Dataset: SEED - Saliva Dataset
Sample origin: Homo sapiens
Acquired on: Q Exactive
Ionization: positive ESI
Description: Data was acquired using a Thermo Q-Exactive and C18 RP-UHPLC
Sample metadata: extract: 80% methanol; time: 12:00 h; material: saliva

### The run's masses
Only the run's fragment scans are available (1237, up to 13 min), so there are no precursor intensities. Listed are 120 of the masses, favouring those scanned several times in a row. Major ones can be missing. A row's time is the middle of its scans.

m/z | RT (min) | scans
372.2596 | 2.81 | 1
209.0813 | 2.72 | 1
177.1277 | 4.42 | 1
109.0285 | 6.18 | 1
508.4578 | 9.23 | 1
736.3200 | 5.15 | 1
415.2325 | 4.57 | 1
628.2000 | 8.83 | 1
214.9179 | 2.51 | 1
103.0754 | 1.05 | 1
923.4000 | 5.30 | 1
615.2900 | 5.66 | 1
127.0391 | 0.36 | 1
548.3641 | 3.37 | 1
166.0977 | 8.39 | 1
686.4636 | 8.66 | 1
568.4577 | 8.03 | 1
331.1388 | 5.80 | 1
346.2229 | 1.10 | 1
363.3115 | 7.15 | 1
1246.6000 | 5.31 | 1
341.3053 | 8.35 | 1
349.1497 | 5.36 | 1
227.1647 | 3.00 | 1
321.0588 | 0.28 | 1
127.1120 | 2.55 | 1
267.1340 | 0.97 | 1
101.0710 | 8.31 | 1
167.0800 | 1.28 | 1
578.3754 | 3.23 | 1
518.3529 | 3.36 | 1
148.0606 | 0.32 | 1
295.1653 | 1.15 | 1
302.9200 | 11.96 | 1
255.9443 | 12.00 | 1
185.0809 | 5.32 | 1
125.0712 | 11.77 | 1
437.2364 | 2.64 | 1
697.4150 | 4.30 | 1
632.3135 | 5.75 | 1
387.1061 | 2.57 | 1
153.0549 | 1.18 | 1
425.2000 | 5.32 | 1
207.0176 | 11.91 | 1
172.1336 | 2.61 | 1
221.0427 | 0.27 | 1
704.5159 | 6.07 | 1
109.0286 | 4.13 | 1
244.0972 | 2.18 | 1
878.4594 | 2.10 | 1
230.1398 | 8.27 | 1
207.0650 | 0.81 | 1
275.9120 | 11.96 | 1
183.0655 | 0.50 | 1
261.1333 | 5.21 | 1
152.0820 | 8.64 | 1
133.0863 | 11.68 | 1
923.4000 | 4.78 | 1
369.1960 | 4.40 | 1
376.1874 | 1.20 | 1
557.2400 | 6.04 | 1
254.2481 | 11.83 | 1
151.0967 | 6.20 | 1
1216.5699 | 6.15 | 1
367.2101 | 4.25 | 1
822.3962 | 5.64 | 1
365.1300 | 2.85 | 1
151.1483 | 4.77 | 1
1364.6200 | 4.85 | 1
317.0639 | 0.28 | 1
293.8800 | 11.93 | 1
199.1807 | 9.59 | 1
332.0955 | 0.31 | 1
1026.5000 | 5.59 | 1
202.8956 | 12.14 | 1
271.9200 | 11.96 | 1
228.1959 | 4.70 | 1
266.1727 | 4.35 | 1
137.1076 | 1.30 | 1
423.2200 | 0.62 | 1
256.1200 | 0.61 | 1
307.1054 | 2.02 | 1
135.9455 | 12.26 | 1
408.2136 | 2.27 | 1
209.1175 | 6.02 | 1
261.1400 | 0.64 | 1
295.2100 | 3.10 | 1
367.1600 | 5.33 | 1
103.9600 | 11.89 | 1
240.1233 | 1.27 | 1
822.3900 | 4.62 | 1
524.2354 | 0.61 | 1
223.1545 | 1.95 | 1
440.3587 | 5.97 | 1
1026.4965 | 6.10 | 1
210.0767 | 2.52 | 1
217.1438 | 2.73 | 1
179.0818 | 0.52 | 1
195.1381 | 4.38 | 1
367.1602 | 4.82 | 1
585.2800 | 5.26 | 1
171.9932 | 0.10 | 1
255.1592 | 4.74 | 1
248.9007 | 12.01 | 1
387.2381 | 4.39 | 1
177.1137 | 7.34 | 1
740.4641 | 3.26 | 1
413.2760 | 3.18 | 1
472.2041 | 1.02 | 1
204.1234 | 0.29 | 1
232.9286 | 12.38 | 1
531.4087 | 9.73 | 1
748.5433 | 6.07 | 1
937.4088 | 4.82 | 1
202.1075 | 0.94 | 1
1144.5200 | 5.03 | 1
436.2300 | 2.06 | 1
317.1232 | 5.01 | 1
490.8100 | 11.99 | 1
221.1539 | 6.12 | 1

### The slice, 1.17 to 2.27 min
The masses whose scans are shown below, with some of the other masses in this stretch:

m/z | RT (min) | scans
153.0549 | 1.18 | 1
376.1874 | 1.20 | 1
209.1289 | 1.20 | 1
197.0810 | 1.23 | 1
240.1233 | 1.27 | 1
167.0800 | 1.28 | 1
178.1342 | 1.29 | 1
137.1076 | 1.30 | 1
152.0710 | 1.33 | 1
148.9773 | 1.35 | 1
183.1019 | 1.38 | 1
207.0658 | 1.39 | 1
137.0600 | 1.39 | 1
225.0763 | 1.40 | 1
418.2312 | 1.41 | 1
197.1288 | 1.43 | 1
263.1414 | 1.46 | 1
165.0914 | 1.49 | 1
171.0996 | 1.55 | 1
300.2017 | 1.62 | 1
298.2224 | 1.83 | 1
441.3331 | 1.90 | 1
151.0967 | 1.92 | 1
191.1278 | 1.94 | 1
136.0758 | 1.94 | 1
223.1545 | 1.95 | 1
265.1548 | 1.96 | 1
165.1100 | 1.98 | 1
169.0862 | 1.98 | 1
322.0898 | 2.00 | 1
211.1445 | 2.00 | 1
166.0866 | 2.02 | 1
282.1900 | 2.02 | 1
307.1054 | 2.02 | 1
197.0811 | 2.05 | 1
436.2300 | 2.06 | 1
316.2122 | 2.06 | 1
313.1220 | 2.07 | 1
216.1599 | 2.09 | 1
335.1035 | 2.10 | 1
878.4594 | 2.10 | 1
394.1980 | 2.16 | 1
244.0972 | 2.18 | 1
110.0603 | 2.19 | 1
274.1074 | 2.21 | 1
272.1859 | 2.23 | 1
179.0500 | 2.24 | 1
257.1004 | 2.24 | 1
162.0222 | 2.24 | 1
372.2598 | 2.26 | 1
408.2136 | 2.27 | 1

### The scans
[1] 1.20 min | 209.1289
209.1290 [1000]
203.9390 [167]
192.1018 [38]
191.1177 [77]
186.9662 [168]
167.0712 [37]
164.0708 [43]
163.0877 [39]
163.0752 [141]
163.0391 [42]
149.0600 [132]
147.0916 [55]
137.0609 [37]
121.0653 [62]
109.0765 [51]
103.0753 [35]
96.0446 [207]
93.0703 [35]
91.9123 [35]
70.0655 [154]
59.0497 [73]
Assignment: The ion is C11H17N2O2+.
Peak formulas, by exact mass: 209.1290 = precursor; 192.1018 = C11H14NO2+; 191.1177 = C11H15N2O+; 164.0708 = C9H10NO2+; 163.0877 = C9H11N2O+; 163.0752 = C10H11O2+; 149.0600 = C9H9O2+; 147.0916 = C9H11N2+; 137.0609 = C8H9O2+; 121.0653 = C8H9O+; 109.0765 = C6H9N2+; 103.0753 = C5H11O2+; 96.0446 = C5H6NO+; 93.0703 = C7H9+; 70.0655 = C4H8N+; 59.0497 = C3H7O+

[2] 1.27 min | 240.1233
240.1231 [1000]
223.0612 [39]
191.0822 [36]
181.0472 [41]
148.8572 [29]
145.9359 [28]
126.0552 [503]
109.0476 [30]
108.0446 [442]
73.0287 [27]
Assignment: The ion is C12H18NO4+.
Peak formulas, by exact mass: 240.1231 = precursor; 126.0552 = C6H8NO2+; 108.0446 = C6H6NO+; 73.0287 = C3H5O2+

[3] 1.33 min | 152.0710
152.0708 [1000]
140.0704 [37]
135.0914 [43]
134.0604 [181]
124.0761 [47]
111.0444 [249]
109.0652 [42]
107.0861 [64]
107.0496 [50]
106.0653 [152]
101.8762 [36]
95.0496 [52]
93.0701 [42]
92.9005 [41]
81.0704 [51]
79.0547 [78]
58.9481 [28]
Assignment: The ion is C8H10NO2+.
Peak formulas, by exact mass: 152.0708 = precursor; 134.0604 = C8H8NO+; 124.0761 = C7H10NO+; 111.0444 = C6H7O2+; 109.0652 = C7H9O+; 107.0496 = C7H7O+; 106.0653 = C7H8N+; 95.0496 = C6H7O+; 93.0701 = C7H9+; 81.0704 = C6H9+; 79.0547 = C6H7+

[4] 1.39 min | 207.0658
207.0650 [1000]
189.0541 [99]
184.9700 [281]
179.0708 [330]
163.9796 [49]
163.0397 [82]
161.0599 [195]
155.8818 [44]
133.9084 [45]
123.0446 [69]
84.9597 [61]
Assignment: The ion is C11H11O4+.
Peak formulas, by exact mass: 207.0650 = precursor; 189.0541 = C11H9O3+; 179.0708 = C10H11O3+; 163.0397 = C9H7O3+; 161.0599 = C10H9O2+; 123.0446 = C7H7O2+

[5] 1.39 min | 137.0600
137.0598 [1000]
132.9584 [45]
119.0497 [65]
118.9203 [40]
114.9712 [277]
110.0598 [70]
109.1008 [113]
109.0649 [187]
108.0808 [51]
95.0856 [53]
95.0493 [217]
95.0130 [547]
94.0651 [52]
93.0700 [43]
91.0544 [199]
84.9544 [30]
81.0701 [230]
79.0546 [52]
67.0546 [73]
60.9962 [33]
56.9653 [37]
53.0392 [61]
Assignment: The ion is C8H9O2+.
Peak formulas, by exact mass: 137.0598 = precursor; 119.0497 = C8H7O+; 109.0649 = C7H9O+; 95.0493 = C6H7O+; 95.0130 = C5H3O2+; 93.0700 = C7H9+; 91.0544 = C7H7+; 81.0701 = C6H9+; 79.0546 = C6H7+; 67.0546 = C5H7+; 53.0392 = C4H5+

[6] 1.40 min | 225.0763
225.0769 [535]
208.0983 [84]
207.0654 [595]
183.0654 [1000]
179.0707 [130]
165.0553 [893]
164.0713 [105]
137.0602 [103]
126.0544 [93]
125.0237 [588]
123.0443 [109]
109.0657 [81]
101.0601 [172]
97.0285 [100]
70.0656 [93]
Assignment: Ion C11H13O5+, likely [M+H]+ of C11H12O5; structure open.
Peak formulas, by exact mass: 225.0769 = precursor; 207.0654 = C11H11O4+; 183.0654 = C9H11O4+; 179.0707 = C10H11O3+; 165.0553 = C9H9O3+; 137.0602 = C8H9O2+; 125.0237 = C6H5O3+; 123.0443 = C7H7O2+; 109.0657 = C7H9O+; 101.0601 = C5H9O2+; 97.0285 = C5H5O2+

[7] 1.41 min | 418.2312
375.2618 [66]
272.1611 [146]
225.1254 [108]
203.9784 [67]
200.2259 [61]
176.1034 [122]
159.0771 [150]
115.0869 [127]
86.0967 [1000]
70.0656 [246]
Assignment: Ion C17H32N5O7+, likely [M+H]+ of C17H31N5O7; structure open.
Peak formulas, by exact mass: 272.1611 = C12H22N3O4+; 176.1034 = C6H14N3O3+; 159.0771 = C6H11N2O3+; 115.0869 = C5H11N2O+; 86.0967 = C5H12N+; 70.0656 = C4H8N+

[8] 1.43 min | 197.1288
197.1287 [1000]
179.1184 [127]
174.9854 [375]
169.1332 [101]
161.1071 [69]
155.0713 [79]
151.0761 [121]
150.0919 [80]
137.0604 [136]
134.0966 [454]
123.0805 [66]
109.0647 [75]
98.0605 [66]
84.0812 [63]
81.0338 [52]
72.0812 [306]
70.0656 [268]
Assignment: The ion is C10H17N2O2+.
Peak formulas, by exact mass: 197.1287 = precursor; 179.1184 = C10H15N2O+; 169.1332 = C9H17N2O+; 161.1071 = C10H13N2+; 151.0761 = C9H11O2+; 150.0919 = C9H12NO+; 137.0604 = C8H9O2+; 134.0966 = C9H12N+; 123.0805 = C8H11O+; 109.0647 = C7H9O+; 98.0605 = C5H8NO+; 84.0812 = C5H10N+; 81.0338 = C5H5O+; 72.0812 = C4H10N+; 70.0656 = C4H8N+

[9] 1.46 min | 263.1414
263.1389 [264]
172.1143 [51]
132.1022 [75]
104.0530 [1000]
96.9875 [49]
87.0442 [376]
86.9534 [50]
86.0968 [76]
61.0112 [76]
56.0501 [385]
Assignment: Ion C11H23N2O3S+, likely [M+H]+ of C11H22N2O3S; structure open. Class: Carboxylic acids and derivatives.
Peak formulas, by exact mass: 132.1022 = C6H14NO2+; 104.0530 = C4H10NS+; 87.0442 = C4H7O2+; 86.0968 = C5H12N+; 61.0112 = C2H5S+; 56.0501 = C3H6N+

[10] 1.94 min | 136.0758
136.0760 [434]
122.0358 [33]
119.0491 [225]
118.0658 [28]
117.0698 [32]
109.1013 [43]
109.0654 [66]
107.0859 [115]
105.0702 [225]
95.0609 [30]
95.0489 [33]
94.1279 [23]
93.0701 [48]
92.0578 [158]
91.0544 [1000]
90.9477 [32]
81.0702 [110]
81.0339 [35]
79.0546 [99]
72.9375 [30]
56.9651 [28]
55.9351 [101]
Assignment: The ion is C8H10NO+.
Peak formulas, by exact mass: 136.0760 = precursor; 119.0491 = C8H7O+; 109.0654 = C7H9O+; 93.0701 = C7H9+; 91.0544 = C7H7+; 81.0702 = C6H9+; 79.0546 = C6H7+

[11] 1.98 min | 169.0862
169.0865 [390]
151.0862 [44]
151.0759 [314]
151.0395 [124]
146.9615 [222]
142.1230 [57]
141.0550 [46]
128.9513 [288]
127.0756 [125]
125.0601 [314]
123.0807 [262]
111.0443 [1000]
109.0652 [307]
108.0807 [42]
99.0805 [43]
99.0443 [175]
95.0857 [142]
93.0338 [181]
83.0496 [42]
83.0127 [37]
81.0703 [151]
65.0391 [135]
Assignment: Ion C9H13O3+, likely [M+H]+ of C9H12O3; structure open.
Peak formulas, by exact mass: 169.0865 = precursor; 151.0759 = C9H11O2+; 141.0550 = C7H9O3+; 127.0756 = C7H11O2+; 125.0601 = C7H9O2+; 123.0807 = C8H11O+; 111.0443 = C6H7O2+; 109.0652 = C7H9O+; 99.0805 = C6H11O+; 99.0443 = C5H7O2+; 95.0857 = C7H11+; 93.0338 = C6H5O+; 83.0496 = C5H7O+; 81.0703 = C6H9+; 65.0391 = C5H5+

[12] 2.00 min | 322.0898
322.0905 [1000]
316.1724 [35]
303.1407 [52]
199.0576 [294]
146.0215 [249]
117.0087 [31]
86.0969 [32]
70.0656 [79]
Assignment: Ion C13H17NNaO7+, likely [M+Na]+ of C13H17NO7; structure open.
Chance of each structure for C13H17NO7 [M+Na]+: COC1C(O)C(O)C(O)C(O)C1OC(=O)c1cccnc1 (21%); COC1OC(COC(=O)c2ccccn2)C(O)C(O)C1O (13%); COC1OC(COC(=O)c2cccnc2)C(O)C(O)C1O (in silico) (13%); none of these (53%)
Peak formulas, by exact mass: 322.0905 = precursor; 199.0576 = C7H12NaO5+; 146.0215 = C6H5NNaO2+; 86.0969 = C5H12N+; 70.0656 = C4H8N+

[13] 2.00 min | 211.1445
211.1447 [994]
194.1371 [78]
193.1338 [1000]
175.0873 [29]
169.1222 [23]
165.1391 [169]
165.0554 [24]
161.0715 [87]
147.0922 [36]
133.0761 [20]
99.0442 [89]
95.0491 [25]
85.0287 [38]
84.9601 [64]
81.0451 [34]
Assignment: Ion C11H19N2O2+, likely [M+H]+ of C11H18N2O2; structure open.
Chance of each structure for C11H18N2O2 [M+H]+: 8-(1H-imidazol-5-yl)octanoic acid, O=C(O)CCCCCCCc1cnc[nH]1 (49%); none of these (51%)
Peak formulas, by exact mass: 211.1447 = precursor; 193.1338 = C11H17N2O+; 165.1391 = C10H17N2+; 99.0442 = C5H7O2+

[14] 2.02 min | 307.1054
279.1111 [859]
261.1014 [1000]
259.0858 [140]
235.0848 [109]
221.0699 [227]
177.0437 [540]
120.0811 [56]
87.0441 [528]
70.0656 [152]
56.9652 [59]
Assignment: Reads as metal adduct ion.

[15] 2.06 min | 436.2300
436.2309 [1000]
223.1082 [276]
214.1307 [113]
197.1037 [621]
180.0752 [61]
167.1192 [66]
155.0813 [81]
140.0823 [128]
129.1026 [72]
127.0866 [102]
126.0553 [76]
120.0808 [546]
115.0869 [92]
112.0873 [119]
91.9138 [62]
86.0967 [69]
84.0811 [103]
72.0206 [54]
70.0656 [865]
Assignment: Ion C19H30N7O5+, likely [M+H]+ of C19H29N7O5; structure open. Class: Polypeptides.
Peak formulas, by exact mass: 436.2309 = precursor; 223.1082 = C11H15N2O3+; 214.1307 = C8H16N5O2+; 197.1037 = C8H13N4O2+; 155.0813 = C7H11N2O2+; 140.0823 = C6H10N3O+; 129.1026 = C6H13N2O+; 127.0866 = C6H11N2O+; 126.0553 = C6H8NO2+; 120.0808 = C8H10N+; 115.0869 = C5H11N2O+; 112.0873 = C5H10N3+; 86.0967 = C5H12N+; 84.0811 = C5H10N+; 70.0656 = C4H8N+

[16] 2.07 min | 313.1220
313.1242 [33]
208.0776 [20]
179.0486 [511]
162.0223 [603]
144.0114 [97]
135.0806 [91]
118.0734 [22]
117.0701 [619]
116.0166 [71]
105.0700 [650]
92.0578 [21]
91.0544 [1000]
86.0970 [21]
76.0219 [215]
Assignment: Ion C14H21N2O4S+, likely [M+H]+ of C14H20N2O4S; structure open. Class: Carboxylic acids and derivatives.
Peak formulas, by exact mass: 313.1242 = precursor; 162.0223 = C5H8NO3S+; 144.0114 = C5H6NO2S+; 135.0806 = C9H11O+; 117.0701 = C9H9+; 116.0166 = C4H6NOS+; 105.0700 = C8H9+; 91.0544 = C7H7+; 76.0219 = C2H6NS+

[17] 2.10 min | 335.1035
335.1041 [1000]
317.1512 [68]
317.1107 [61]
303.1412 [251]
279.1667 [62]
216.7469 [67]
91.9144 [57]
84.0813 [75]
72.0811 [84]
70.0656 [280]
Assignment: Comes out with scan 16, and together they fit one molecule, C14H20N2O4S, as [M+H]+ there and [M+Na]+ here. So this ion is probably C14H20N2NaO4S+.

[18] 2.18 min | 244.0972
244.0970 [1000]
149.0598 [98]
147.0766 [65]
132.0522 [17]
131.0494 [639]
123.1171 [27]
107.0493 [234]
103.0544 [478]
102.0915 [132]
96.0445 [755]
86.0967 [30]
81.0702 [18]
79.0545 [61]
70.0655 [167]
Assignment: The ion is C14H14NO3+. Class: Phenylpropanoic acids.
Peak formulas, by exact mass: 244.0970 = precursor; 149.0598 = C9H9O2+; 131.0494 = C9H7O+; 107.0493 = C7H7O+; 103.0544 = C8H7+; 96.0445 = C5H6NO+; 79.0545 = C6H7+; 70.0655 = C4H8N+

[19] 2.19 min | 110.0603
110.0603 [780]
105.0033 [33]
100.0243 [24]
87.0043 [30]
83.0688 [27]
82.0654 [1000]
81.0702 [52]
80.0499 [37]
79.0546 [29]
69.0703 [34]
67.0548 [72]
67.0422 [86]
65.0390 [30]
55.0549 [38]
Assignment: The ion is C6H8NO+.
Peak formulas, by exact mass: 110.0603 = precursor; 82.0654 = C5H8N+; 67.0548 = C5H7+

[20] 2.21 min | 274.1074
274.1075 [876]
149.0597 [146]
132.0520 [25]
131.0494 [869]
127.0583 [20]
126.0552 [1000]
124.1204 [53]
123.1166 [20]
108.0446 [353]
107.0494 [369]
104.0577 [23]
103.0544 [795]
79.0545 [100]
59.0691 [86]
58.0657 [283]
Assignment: The ion is C15H16NO4+.
Chance of each structure for C15H15NO4 [M+H]+: Cc1cc(O)cc(=O)n1C(Cc1ccccc1)C(=O)O (15%); Cc1c(O)c(=O)ccn1C(Cc1ccccc1)C(=O)O (15%); none of these (70%)
Peak formulas, by exact mass: 274.1075 = precursor; 149.0597 = C9H9O2+; 131.0494 = C9H7O+; 126.0552 = C6H8NO2+; 108.0446 = C6H6NO+; 107.0494 = C7H7O+; 103.0544 = C8H7+; 79.0545 = C6H7+; 58.0657 = C3H8N+

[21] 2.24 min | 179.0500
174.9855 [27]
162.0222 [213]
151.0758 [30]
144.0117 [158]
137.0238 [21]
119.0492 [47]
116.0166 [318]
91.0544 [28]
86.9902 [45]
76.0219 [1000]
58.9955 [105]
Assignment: [M+H]+ of C5H10N2O3S; a weak lead is Cys-gly, NC(CS)C(=O)NCC(=O)O or something close to it. Class: Carboxylic acids and derivatives.
Peak formulas, by exact mass: 162.0222 = C5H8NO3S+; 144.0117 = C5H6NO2S+; 116.0166 = C4H6NOS+; 86.9902 = C3H3OS+; 76.0219 = C2H6NS+; 58.9955 = C2H3S+

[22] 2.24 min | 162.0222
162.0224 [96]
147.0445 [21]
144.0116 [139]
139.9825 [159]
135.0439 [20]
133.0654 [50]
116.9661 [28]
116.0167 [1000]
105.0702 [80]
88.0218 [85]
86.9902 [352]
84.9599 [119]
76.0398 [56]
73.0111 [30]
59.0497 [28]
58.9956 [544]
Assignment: The ion is C5H8NO3S+. Class: Carboxylic acids and derivatives.
Peak formulas, by exact mass: 162.0224 = precursor; 144.0116 = C5H6NO2S+; 116.0167 = C4H6NOS+; 88.0218 = C3H6NS+; 86.9902 = C3H3OS+; 76.0398 = C2H6NO2+; 58.9956 = C2H3S+

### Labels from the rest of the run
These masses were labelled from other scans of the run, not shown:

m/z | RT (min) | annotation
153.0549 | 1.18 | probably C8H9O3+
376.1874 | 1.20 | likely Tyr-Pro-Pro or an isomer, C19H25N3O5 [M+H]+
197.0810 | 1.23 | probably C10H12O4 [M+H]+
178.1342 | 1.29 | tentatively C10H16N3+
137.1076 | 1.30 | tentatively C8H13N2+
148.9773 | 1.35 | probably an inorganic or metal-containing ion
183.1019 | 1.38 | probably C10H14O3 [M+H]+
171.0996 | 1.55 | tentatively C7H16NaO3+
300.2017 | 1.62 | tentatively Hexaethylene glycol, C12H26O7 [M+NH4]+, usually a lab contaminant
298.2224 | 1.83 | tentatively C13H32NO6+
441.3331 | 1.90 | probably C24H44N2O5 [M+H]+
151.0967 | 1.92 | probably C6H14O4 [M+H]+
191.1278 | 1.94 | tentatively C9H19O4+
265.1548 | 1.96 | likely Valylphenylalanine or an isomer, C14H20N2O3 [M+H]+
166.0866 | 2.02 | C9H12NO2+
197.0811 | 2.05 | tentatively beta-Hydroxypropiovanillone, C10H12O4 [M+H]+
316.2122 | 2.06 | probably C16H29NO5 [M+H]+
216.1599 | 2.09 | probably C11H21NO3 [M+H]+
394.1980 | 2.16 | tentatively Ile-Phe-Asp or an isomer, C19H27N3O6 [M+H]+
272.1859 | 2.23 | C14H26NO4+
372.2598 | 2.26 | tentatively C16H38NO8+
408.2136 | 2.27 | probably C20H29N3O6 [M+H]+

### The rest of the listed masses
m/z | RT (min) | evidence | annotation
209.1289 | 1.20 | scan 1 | C11H17N2O2+
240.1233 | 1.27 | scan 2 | C12H18NO4+
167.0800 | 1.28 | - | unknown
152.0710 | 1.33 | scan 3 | C8H10NO2+
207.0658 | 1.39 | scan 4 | C11H11O4+
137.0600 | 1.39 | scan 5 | C8H9O2+
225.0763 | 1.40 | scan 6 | probably C11H12O5 [M+H]+
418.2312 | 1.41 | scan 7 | probably C17H31N5O7 [M+H]+
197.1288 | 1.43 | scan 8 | C10H17N2O2+
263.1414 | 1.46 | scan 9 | probably C11H22N2O3S [M+H]+
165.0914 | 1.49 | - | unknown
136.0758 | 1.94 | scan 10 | C8H10NO+
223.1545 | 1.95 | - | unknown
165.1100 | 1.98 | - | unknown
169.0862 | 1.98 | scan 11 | probably C9H12O3 [M+H]+
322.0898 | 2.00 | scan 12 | probably C13H17NO7 [M+Na]+
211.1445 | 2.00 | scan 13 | probably C11H18N2O2 [M+H]+
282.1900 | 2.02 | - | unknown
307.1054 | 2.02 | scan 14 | probably a metal adduct ion
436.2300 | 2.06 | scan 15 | probably C19H29N7O5 [M+H]+
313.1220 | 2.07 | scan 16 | probably C14H20N2O4S [M+H]+
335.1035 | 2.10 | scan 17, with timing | probably [M+Na]+ of the molecule that gives 313.1220 (C14H20N2O4S)
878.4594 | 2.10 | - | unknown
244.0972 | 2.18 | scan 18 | C14H14NO3+
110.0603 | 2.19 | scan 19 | C6H8NO+
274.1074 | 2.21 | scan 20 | C15H16NO4+
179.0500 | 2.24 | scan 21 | tentatively Cys-gly or an isomer, C5H10N2O3S [M+H]+
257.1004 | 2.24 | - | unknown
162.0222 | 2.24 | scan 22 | C5H8NO3S+

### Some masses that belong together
- At 2.07 min, 2 masses probably come from one molecule, C14H20N2O4S: 313.1220 [M+H]+ and 335.1035 [M+Na]+.